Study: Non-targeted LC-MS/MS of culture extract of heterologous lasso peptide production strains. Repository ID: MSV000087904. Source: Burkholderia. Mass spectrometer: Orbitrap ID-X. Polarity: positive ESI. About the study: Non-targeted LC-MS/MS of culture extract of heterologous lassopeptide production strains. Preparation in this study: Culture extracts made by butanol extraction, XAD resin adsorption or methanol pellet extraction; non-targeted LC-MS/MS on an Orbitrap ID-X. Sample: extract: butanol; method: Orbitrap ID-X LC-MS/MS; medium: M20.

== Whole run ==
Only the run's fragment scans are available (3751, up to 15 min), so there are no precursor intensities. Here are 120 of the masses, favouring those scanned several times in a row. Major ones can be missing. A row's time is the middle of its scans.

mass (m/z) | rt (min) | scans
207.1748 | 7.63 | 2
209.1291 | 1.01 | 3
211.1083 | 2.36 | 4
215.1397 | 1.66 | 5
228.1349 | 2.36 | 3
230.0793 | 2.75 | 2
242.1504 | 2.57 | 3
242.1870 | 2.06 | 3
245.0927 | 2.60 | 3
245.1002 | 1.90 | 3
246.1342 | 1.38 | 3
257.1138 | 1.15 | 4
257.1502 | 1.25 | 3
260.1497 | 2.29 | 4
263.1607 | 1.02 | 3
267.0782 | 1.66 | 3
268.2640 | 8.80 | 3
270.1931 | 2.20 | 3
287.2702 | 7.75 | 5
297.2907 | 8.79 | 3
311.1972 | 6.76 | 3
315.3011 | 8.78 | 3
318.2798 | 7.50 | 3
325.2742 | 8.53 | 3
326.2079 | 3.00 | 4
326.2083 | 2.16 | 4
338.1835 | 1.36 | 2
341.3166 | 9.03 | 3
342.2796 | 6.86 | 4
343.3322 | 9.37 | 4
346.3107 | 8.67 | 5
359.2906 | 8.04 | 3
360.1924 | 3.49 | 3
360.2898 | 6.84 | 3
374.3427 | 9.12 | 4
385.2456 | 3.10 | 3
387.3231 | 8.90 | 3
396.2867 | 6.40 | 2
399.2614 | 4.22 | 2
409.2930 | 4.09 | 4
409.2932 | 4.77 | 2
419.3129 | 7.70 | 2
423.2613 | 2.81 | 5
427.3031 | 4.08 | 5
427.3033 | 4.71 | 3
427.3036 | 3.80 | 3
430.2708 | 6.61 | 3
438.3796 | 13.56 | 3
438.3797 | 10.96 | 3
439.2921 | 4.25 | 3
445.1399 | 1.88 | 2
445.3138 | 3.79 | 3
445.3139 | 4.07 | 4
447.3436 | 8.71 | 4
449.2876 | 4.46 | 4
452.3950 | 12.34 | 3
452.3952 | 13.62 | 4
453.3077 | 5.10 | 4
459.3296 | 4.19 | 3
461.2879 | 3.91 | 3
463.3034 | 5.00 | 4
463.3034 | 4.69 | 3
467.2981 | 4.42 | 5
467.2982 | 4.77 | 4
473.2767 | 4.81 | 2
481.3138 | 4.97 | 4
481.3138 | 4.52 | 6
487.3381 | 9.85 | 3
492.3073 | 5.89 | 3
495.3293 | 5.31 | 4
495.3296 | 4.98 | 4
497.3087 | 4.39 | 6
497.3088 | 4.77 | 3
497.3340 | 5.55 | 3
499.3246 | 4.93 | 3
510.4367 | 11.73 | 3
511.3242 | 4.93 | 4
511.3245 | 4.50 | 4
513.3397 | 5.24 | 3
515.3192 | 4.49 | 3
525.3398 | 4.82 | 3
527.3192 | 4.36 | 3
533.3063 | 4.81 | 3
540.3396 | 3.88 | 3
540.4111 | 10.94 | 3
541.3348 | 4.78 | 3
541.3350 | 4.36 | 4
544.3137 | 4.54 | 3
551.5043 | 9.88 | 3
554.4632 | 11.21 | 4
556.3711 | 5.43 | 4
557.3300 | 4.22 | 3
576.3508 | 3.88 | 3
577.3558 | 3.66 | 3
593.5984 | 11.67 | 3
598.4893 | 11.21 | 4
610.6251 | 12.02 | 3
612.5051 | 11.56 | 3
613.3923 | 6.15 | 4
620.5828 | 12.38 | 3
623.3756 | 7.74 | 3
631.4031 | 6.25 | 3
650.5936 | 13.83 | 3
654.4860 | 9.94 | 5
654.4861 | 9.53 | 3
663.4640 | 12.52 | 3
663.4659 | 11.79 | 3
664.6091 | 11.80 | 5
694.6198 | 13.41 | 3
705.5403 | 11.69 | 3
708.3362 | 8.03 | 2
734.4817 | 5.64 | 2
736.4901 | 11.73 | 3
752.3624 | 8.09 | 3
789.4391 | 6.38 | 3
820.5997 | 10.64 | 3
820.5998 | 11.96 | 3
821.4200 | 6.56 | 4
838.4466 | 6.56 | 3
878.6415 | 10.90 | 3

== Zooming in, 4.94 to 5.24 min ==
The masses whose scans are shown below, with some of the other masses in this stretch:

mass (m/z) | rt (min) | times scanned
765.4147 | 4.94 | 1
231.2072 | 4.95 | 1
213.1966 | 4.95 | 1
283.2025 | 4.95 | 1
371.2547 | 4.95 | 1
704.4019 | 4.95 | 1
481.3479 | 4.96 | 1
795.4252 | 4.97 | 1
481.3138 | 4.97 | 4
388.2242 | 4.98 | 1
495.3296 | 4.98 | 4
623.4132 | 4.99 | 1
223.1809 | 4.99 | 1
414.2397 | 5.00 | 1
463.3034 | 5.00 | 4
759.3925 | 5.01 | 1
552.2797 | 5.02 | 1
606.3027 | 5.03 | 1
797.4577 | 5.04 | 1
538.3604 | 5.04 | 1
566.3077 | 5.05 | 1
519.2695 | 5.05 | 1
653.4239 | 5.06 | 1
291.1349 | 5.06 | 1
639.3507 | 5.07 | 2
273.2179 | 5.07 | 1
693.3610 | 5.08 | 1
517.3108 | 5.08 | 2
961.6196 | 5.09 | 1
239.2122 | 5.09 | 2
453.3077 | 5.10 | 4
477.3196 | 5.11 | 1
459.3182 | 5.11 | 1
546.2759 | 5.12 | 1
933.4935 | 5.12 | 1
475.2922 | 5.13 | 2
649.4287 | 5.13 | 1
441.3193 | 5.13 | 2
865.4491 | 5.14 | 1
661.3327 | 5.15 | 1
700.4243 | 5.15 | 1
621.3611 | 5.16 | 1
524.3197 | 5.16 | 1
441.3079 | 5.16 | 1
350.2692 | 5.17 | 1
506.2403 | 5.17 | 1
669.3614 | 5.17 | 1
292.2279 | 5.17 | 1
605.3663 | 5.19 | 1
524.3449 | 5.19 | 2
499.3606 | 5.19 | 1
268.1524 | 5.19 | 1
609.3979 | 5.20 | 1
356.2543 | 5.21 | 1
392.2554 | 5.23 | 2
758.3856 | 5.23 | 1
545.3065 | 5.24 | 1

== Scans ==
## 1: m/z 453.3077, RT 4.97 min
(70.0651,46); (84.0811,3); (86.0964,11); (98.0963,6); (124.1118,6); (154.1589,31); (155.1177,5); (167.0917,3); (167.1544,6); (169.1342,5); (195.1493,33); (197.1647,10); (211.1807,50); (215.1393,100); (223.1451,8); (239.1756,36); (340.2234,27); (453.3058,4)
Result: Likely formula C23H40N4O5 ([M+H]+, ion C23H41N4O5+). Confidence 0.93.
Peak formulas, by exact mass: 70.0651: C4H8N+; 86.0964: C5H12N+; 98.0963: C6H12N+; 124.1118: C8H14N+; 154.1589: C10H20N+; 155.1177: C8H15N2O+; 167.1544: C10H19N2+; 169.1342: C9H17N2O+; 195.1493: C11H19N2O+; 197.1647: C11H21N2O+; 211.1807: C12H23N2O+; 215.1393: C10H19N2O3+; 223.1451: C12H19N2O2+; 239.1756: C13H23N2O2+; 340.2234: C17H30N3O4+ (C6H11NO lost); 453.3058: precursor

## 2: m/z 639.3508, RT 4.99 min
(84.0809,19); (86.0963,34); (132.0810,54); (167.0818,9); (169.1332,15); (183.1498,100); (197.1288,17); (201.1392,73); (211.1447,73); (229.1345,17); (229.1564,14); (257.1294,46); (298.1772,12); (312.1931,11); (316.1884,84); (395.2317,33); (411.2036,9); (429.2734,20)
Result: Likely formula C33H46N6O7 ([M+H]+, ion C33H47N6O7+). This scan alone may not settle the call. Confidence 0.83.
Peak formulas, by exact mass: 84.0809: C5H10N+; 86.0963: C5H12N+; 132.0810: C9H10N+; 167.0818: C8H11N2O2+; 169.1332: C9H17N2O+; 183.1498: C10H19N2O+; 197.1288: C10H17N2O2+; 201.1392: C13H17N2+; 211.1447: C11H19N2O2+; 229.1345: C14H17N2O+; 229.1564: C14H19N3+•; 257.1294: C15H17N2O2+; 298.1772: C14H24N3O4+; 411.2036: C22H27N4O4+

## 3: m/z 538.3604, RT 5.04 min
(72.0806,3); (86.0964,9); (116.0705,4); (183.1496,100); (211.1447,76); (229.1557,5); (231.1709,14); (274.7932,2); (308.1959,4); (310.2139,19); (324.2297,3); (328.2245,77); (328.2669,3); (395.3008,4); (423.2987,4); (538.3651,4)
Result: Likely formula C27H47N5O6 ([M+H]+, ion C27H48N5O6+). This scan alone may not settle the call. Confidence 0.87.
Peak formulas, by exact mass: 86.0964: C5H12N+; 183.1496: C10H19N2O+; 211.1447: C11H19N2O2+; 229.1557: C11H21N2O3+; 231.1709: C11H23N2O3+; 308.1959: C16H26N3O3+; 538.3651: precursor

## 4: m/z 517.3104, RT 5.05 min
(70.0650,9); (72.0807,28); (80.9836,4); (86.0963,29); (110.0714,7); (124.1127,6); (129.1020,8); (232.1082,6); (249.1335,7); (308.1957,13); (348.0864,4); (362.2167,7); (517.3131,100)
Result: Tentative composition C24H42N6NaO5+. This ion alone may not settle the call. Confidence 0.68.
Peak formulas, by exact mass: 70.0650: C4H8N+; 72.0807: C4H10N+; 86.0963: C5H12N+; 110.0714: C5H8N3+; 124.1127: C8H14N+; 129.1020: C6H13N2O+; 232.1082: C12H14N3O2+; 362.2167: C16H29N5NaO3+ (C8H13NO2 lost); 517.3131: precursor

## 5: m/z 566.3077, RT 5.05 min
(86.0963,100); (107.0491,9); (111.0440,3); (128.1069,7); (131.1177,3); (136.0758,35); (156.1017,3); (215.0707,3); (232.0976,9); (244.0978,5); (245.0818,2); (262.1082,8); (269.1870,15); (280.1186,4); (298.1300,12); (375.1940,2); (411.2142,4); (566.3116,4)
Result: Tentative composition C28H44N3O9+. Confidence 0.61.
Peak formulas, by exact mass: 86.0963: C5H12N+; 107.0491: C7H7O+; 128.1069: C7H14NO+; 136.0758: C8H10NO+; 232.0976: C13H14NO3+; 244.0978: C14H14NO3+; 262.1082: C14H16NO4+; 269.1870: C14H25N2O3+; 298.1300: C14H20NO6+; 566.3116: precursor

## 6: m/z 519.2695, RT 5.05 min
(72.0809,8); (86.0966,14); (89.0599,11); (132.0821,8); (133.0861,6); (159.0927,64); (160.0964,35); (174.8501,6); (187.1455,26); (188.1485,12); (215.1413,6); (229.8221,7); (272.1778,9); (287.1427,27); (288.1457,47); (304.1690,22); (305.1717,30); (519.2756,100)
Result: By mass alone: 133.0861 C6H13O3+, 89.0599 C4H9O2+, 86.0966 C5H12N+, 72.0809 C4H10N+.

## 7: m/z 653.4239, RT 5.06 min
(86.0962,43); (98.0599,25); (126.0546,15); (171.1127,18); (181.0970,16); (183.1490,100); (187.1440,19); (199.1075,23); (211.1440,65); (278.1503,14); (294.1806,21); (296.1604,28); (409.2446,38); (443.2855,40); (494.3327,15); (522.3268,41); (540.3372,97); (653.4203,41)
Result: Tentatively CCC(C)C(N)C(=O)N1CCCC1C(=O)NC(C(=O)N1CCCC1C(=O)NC(C(=O)NC(CC(C)C)C(=O)O)C(C)CC)C(C)O or a related isomer (C32H56N6O8, [M+H]+). Confidence 0.51. Class: Polypeptides.
Peak formulas, by exact mass: 86.0962: C5H12N+; 98.0599: C5H8NO+; 126.0546: C6H8NO2+; 171.1127: C8H15N2O2+; 181.0970: C9H13N2O2+; 183.1490: C10H19N2O+; 187.1440: C9H19N2O2+; 199.1075: C9H15N2O3+; 211.1440: C11H19N2O2+; 278.1503: C14H20N3O3+; 294.1806: C15H24N3O3+; 296.1604: C14H22N3O4+; 409.2446: C20H33N4O5+; 443.2855: C21H39N4O6+; 494.3327: C25H44N5O5+ (C7H13NO3 lost); 522.3268: C26H44N5O6+ (C6H13NO2 lost); 540.3372: C26H46N5O7+ (C6H11NO lost); 653.4203: precursor

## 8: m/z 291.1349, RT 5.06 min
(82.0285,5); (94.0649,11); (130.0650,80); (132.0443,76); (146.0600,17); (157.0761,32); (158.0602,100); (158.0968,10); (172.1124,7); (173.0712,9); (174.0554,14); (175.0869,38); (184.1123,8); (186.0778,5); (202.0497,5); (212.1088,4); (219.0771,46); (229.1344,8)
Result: By mass alone: 172.1124 C12H14N+, 158.0968 C11H12N+, 157.0761 C10H9N2+, 130.0650 C9H8N+, 94.0649 C6H8N+. Tentative formulas, best first: C15H19N2O4+ 0.45.

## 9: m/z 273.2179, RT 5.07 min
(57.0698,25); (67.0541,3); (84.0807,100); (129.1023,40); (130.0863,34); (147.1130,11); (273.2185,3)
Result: Putatively Lys-C8:0 (C14H28N2O3, [M+H]+): CCCCCCCC(=O)NC(CCCCN)C(=O)O.
Peak formulas, by exact mass: 57.0698: C4H9+ (*CCCC); 67.0541: C5H7+; 84.0807: C5H10N+ (C9H19NO3 lost); 129.1023: C6H13N2O+ (C8H16O2 lost); 130.0863: C6H12NO2+ (*C(CCCCN)C(=O)O); 147.1130: C6H15N2O2+ (*NC(CCCCN)C(=O)O); 273.2185: precursor

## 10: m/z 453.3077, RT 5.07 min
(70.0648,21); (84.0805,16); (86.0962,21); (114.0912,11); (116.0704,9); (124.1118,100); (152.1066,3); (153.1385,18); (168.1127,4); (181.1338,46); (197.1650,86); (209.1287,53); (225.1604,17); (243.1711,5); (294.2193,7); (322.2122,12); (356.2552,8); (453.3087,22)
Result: Likely formula C23H40N4O5 ([M+H]+, ion C23H41N4O5+). Confidence 0.86. Class: Carboxylic acids and derivatives.
Peak formulas, by exact mass: 70.0648: C4H8N+; 84.0805: C5H10N+; 86.0962: C5H12N+; 114.0912: C6H12NO+; 116.0704: C5H10NO2+; 124.1118: C8H14N+; 153.1385: C9H17N2+; 181.1338: C10H17N2O+; 197.1650: C11H21N2O+; 209.1287: C11H17N2O2+; 225.1604: C12H21N2O2+; 243.1711: C12H23N2O3+; 322.2122: C17H28N3O3+ (C6H13NO2 lost); 356.2552: C18H34N3O4+ (C5H7NO lost); 453.3087: precursor

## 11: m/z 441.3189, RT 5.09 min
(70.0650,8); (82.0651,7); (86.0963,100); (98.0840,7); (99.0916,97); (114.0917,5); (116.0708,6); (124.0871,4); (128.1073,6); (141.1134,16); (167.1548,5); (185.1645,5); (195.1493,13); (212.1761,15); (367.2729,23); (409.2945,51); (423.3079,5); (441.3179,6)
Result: Ion formula C21H41N6O4+; adduct and structure open. Confidence 0.98. Class: Carboxylic acids and derivatives.
Peak formulas, by exact mass: 70.0650: C4H8N+; 82.0651: C5H8N+; 86.0963: C5H12N+; 99.0916: C5H11N2+; 114.0917: C6H12NO+; 116.0708: C5H10NO2+; 128.1073: C7H14NO+; 141.1134: C6H13N4+; 167.1548: C10H19N2+; 185.1645: C10H21N2O+; 195.1493: C11H19N2O+; 212.1761: C11H22N3O+; 423.3079: C21H39N6O3+ (H2O lost); 441.3179: precursor

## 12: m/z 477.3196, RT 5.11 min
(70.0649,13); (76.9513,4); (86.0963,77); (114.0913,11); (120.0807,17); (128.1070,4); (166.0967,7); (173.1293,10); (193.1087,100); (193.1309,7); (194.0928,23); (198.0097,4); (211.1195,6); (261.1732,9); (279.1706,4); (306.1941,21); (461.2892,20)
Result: Tentative composition C24H41N6O4+. This ion alone may not settle the call. Confidence 0.56.
Peak formulas, by exact mass: 70.0649: C4H8N+; 86.0963: C5H12N+; 114.0913: C6H12NO+; 120.0807: C8H10N+; 128.1070: C7H14NO+; 166.0967: C8H12N3O+; 173.1293: C8H17N2O2+; 193.1087: C9H13N4O+; 194.0928: C9H12N3O2+; 211.1195: C9H15N4O2+; 279.1706: C15H23N2O3+ (C9H18N4O lost); 306.1941: C17H26N2O3+•; 461.2892: C23H37N6O4+ (CH4 lost)

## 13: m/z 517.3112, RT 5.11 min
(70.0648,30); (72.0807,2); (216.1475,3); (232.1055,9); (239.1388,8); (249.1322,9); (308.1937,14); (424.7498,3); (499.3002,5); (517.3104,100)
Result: Losses from the precursor: H2O to 499.3002. By mass alone: 72.0807 C4H10N+, 70.0648 C4H8N+. Tentative formulas, best first: C25H45N2O9+ 0.23.

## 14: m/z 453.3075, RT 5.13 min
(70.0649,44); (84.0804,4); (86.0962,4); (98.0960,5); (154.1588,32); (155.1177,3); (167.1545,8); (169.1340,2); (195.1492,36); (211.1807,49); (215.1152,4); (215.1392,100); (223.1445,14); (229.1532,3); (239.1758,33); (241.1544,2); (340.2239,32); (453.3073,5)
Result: Likely formula C23H40N4O5 ([M+H]+, ion C23H41N4O5+). Confidence 0.93.
Peak formulas, by exact mass: 70.0649: C4H8N+; 86.0962: C5H12N+; 98.0960: C6H12N+; 154.1588: C10H20N+; 167.1545: C10H19N2+; 195.1492: C11H19N2O+; 211.1807: C12H23N2O+; 215.1392: C10H19N2O3+; 223.1445: C12H19N2O2+; 239.1758: C13H23N2O2+; 340.2239: C17H30N3O4+ (C6H11NO lost); 453.3073: precursor

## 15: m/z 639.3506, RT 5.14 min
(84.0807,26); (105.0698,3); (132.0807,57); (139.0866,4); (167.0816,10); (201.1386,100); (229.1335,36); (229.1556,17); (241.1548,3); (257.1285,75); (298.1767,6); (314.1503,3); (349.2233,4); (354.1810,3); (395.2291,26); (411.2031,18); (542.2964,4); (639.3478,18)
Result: Likely formula C33H46N6O7 ([M+H]+, ion C33H47N6O7+). Confidence 0.97.
Peak formulas, by exact mass: 84.0807: C5H10N+; 132.0807: C9H10N+; 139.0866: C7H11N2O+; 167.0816: C8H11N2O2+; 201.1386: C13H17N2+; 229.1335: C14H17N2O+; 229.1556: C11H21N2O3+; 257.1285: C15H17N2O2+; 298.1767: C14H24N3O4+; 395.2291: C19H31N4O5+; 411.2031: C22H27N4O4+; 542.2964: C28H40N5O6+ (C5H7NO lost); 639.3478: precursor

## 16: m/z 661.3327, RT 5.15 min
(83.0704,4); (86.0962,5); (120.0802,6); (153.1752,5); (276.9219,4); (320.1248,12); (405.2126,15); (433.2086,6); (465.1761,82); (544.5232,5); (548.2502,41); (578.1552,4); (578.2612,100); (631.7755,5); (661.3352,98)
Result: Comes out with scan 2, and the two masses fit one molecule, C33H46N6O7, as [M+H]+ there and [M+Na]+ here. That would make the ion C33H46N6NaO7+.
Peak formulas, by exact mass: 86.0962: C5H12N+; 120.0802: C8H10N+; 661.3352: precursor

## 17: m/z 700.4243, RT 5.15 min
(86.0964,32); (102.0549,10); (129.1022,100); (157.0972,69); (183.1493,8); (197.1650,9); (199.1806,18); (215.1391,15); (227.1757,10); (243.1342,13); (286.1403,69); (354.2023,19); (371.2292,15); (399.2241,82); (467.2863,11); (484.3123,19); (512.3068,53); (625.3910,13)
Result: Losses from the precursor: C2H5NO2 to 625.3910. By mass alone: 157.0972 C7H13N2O2+, 129.1022 C6H13N2O+, 102.0549 C4H8NO2+, 86.0964 C5H12N+.

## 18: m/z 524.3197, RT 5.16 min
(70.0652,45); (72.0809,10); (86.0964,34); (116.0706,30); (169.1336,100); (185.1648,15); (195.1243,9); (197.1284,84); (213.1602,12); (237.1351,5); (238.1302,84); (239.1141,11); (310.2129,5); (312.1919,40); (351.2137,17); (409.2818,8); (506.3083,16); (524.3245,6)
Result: Tentative composition C24H42N7O6+. Confidence 0.65.
Peak formulas, by exact mass: 70.0652: C4H8N+; 72.0809: C4H10N+; 86.0964: C5H12N+; 116.0706: C5H10NO2+; 169.1336: C9H17N2O+; 185.1648: C10H21N2O+; 195.1243: C9H15N4O+; 197.1284: C10H17N2O2+; 213.1602: C11H21N2O2+; 237.1351: C11H17N4O2+; 238.1302: C10H16N5O2+; 239.1141: C10H15N4O3+; 310.2129: C16H28N3O3+; 312.1919: C15H26N3O4+; 351.2137: C16H27N6O3+ (C8H15NO3 lost); 409.2818: C21H37N4O4+ (C3H5N3O2 lost); 506.3083: C24H40N7O5+ (H2O lost); 524.3245: precursor

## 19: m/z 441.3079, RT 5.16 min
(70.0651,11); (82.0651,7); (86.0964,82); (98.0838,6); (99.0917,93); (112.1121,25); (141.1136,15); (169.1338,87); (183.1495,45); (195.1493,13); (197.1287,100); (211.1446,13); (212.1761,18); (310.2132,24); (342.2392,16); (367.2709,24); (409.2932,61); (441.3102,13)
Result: Likely formula C22H40N4O5 ([M+H]+, ion C22H41N4O5+). Confidence 0.98.
Peak formulas, by exact mass: 70.0651: C4H8N+; 82.0651: C5H8N+; 86.0964: C5H12N+; 99.0917: C5H11N2+; 112.1121: C7H14N+; 141.1136: C6H13N4+; 169.1338: C9H17N2O+; 183.1495: C10H19N2O+; 195.1493: C11H19N2O+; 197.1287: C10H17N2O2+; 211.1446: C11H19N2O2+; 212.1761: C11H22N3O+; 310.2132: C16H28N3O3+ (C6H13NO2 lost); 342.2392: C17H32N3O4+ (C5H9NO lost); 367.2709: C19H35N4O3+ (C3H6O2 lost); 441.3102: precursor

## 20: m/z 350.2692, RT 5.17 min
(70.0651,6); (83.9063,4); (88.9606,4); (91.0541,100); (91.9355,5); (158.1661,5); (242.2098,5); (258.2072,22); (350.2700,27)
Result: Ion formula C21H36NO3+; adduct and structure open. Confidence 1.00.
Peak formulas, by exact mass: 70.0651: C4H8N+; 91.0541: C7H7+; 258.2072: C14H28NO3+ (C7H8 lost); 350.2700: precursor

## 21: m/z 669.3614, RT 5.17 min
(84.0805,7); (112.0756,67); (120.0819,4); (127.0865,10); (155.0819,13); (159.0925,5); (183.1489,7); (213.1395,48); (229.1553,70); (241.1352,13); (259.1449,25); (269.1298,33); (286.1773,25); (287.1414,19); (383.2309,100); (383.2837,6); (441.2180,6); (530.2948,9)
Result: By mass alone: 155.0819 C7H11N2O2+, 127.0865 C6H11N2O+, 112.0756 C6H10NO+, 84.0805 C5H10N+.

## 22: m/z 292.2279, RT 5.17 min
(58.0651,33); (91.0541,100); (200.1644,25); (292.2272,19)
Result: Likely formula C18H30NO2 ([M]+, ion C18H30NO2+). Confidence 0.92. Class: Benzene and substituted derivatives.
Peak formulas, by exact mass: 58.0651: C3H8N+; 91.0541: C7H7+; 200.1644: C11H22NO2+ (C7H8 lost); 292.2272: precursor
Candidates for C18H30NO2 [M]+, with the chance of each: C[N+](C)(CCCCCCCCC(=O)O)Cc1ccccc1 (in silico) 0.13; something else 0.87

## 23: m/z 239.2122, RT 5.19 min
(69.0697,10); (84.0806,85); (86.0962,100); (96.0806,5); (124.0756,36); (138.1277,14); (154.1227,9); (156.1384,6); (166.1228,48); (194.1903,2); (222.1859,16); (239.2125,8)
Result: Ion formula C14H27N2O+; adduct and structure open. Confidence 0.95.
Peak formulas, by exact mass: 69.0697: C5H9+ (C9H18N2O lost); 84.0806: C5H10N+ (C9H17NO lost); 86.0962: C5H12N+ (C9H15NO lost); 96.0806: C6H10N+ (C8H17NO lost); 124.0756: C7H10NO+ (C7H17N lost); 138.1277: C9H16N+ (C5H11NO lost); 154.1227: C9H16NO+ (C5H11N lost); 156.1384: C9H18NO+ (C5H9N lost); 166.1228: C10H16NO+ (C4H11N lost); 222.1859: C14H24NO+ (NH3 lost); 239.2125: precursor

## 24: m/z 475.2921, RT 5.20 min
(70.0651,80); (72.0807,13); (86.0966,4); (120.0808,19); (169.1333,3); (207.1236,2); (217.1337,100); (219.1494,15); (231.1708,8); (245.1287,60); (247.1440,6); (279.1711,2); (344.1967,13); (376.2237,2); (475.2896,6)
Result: Likely formula C25H38N4O5 ([M+H]+, ion C25H39N4O5+). Confidence 0.99. Class: Polypeptides.
Peak formulas, by exact mass: 70.0651: C4H8N+; 72.0807: C4H10N+; 120.0808: C8H10N+; 217.1337: C13H17N2O+; 219.1494: C13H19N2O+; 231.1708: C11H23N2O3+; 245.1287: C14H17N2O2+; 247.1440: C14H19N2O2+; 344.1967: C19H26N3O3+ (C6H13NO2 lost); 475.2896: precursor

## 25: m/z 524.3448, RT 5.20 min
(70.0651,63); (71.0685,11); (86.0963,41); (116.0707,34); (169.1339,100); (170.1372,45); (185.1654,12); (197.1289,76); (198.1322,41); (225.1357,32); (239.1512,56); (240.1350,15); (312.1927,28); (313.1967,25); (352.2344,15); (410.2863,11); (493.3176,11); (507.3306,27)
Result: Ion formula C26H46N5O6+; adduct and structure open. Confidence 0.91.
Peak formulas, by exact mass: 70.0651: C4H8N+; 86.0963: C5H12N+; 116.0707: C5H10NO2+; 169.1339: C9H17N2O+; 185.1654: C10H21N2O+; 197.1289: C10H17N2O2+; 239.1512: C11H19N4O2+; 240.1350: C11H18N3O3+; 312.1927: C15H26N3O4+; 352.2344: C17H30N5O3+ (C9H16O3 lost)
Candidates for C26H45N5O6 [M+H]+, with the chance of each: CC(C)CC(NC(=O)C(N)C(C)C)C(=O)N1CCCC1C(=O)NC(C(=O)N1CCCC1C(=O)O)C(C)C 0.20; CC(C)CC(NC(=O)C(NC(=O)C1CCCN1C(=O)C(N)C(C)C)C(C)C)C(=O)N1CCCC1C(=O)O 0.03; something else 0.77

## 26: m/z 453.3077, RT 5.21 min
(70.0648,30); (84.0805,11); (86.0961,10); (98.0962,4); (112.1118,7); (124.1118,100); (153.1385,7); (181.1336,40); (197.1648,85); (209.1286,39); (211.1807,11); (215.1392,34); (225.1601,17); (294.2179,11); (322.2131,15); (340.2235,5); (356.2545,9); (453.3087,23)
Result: Likely formula C23H40N4O5 ([M+H]+, ion C23H41N4O5+). Confidence 0.86. Class: Carboxylic acids and derivatives.
Peak formulas, by exact mass: 70.0648: C4H8N+; 84.0805: C5H10N+; 86.0961: C5H12N+; 112.1118: C7H14N+; 124.1118: C8H14N+; 153.1385: C9H17N2+; 181.1336: C10H17N2O+; 197.1648: C11H21N2O+; 209.1286: C11H17N2O2+; 211.1807: C12H23N2O+; 215.1392: C10H19N2O3+; 225.1601: C12H21N2O2+; 294.2179: C16H28N3O2+ (C7H13NO3 lost); 322.2131: C17H28N3O3+ (C6H13NO2 lost); 340.2235: C17H30N3O4+ (C6H11NO lost); 356.2545: C18H34N3O4+ (C5H7NO lost); 453.3087: precursor

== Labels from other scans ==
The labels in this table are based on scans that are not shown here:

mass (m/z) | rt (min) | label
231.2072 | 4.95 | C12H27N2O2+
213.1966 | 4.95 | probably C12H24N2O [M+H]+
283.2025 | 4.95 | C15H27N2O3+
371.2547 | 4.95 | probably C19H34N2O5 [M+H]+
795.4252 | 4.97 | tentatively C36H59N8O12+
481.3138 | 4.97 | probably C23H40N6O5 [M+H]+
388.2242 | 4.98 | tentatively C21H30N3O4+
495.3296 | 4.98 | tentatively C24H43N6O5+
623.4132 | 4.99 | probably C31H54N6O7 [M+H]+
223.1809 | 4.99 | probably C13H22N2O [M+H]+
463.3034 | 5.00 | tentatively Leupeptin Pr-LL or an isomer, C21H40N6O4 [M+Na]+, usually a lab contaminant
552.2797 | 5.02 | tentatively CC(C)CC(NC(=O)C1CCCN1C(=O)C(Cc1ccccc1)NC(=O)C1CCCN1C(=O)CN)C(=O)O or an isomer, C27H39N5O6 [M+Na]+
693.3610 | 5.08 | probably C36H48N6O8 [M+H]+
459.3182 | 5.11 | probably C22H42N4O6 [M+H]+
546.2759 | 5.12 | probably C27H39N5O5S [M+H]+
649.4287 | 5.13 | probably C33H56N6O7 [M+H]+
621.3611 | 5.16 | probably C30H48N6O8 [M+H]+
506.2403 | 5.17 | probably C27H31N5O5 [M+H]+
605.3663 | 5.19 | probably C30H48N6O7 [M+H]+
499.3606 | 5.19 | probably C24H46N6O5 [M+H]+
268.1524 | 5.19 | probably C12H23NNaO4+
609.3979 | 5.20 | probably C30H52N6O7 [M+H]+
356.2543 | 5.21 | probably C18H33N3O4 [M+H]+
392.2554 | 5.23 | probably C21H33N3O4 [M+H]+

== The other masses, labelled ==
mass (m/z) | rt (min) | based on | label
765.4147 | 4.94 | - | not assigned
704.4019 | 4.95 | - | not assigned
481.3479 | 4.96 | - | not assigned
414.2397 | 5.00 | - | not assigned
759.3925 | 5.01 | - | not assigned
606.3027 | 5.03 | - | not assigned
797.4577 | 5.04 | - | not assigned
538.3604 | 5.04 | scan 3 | probably C27H47N5O6 [M+H]+
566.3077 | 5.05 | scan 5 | tentatively C28H44N3O9+
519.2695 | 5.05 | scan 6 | not assigned
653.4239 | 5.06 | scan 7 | tentatively CCC(C)C(N)C(=O)N1CCCC1C(=O)NC(C(=O)N1CCCC1C(=O)NC(C(=O)NC(CC(C)C)C(=O)O)C(C)CC)C(C)O or an isomer, C32H56N6O8 [M+H]+
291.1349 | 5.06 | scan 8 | not assigned
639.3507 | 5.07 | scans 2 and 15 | probably C33H46N6O7 [M+H]+
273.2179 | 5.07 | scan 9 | putatively Lys-C8:0, C14H28N2O3 [M+H]+
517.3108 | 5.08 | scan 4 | tentatively C24H42N6NaO5+
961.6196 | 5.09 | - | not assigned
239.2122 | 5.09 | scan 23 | C14H27N2O+
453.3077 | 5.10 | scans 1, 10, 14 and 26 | probably C23H40N4O5 [M+H]+
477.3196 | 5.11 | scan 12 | tentatively C24H41N6O4+
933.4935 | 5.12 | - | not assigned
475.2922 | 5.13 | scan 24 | probably C25H38N4O5 [M+H]+
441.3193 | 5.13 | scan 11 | C21H41N6O4+
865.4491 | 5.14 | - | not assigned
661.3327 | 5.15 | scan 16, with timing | probably [M+Na]+ of the molecule that gives 639.3507 (C33H46N6O7)
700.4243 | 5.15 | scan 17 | not assigned
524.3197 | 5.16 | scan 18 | tentatively C24H42N7O6+
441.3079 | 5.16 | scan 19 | probably C22H40N4O5 [M+H]+
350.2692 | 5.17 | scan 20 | C21H36NO3+
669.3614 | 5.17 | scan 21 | not assigned
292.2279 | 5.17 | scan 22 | probably C18H30NO2 [M]+
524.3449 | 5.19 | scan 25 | C26H46N5O6+
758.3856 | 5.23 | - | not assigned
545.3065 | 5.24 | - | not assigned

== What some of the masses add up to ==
- At 5.07 min, 2 masses probably come from one molecule, C33H46N6O7: 639.3507 [M+H]+ and 661.3327 [M+Na]+.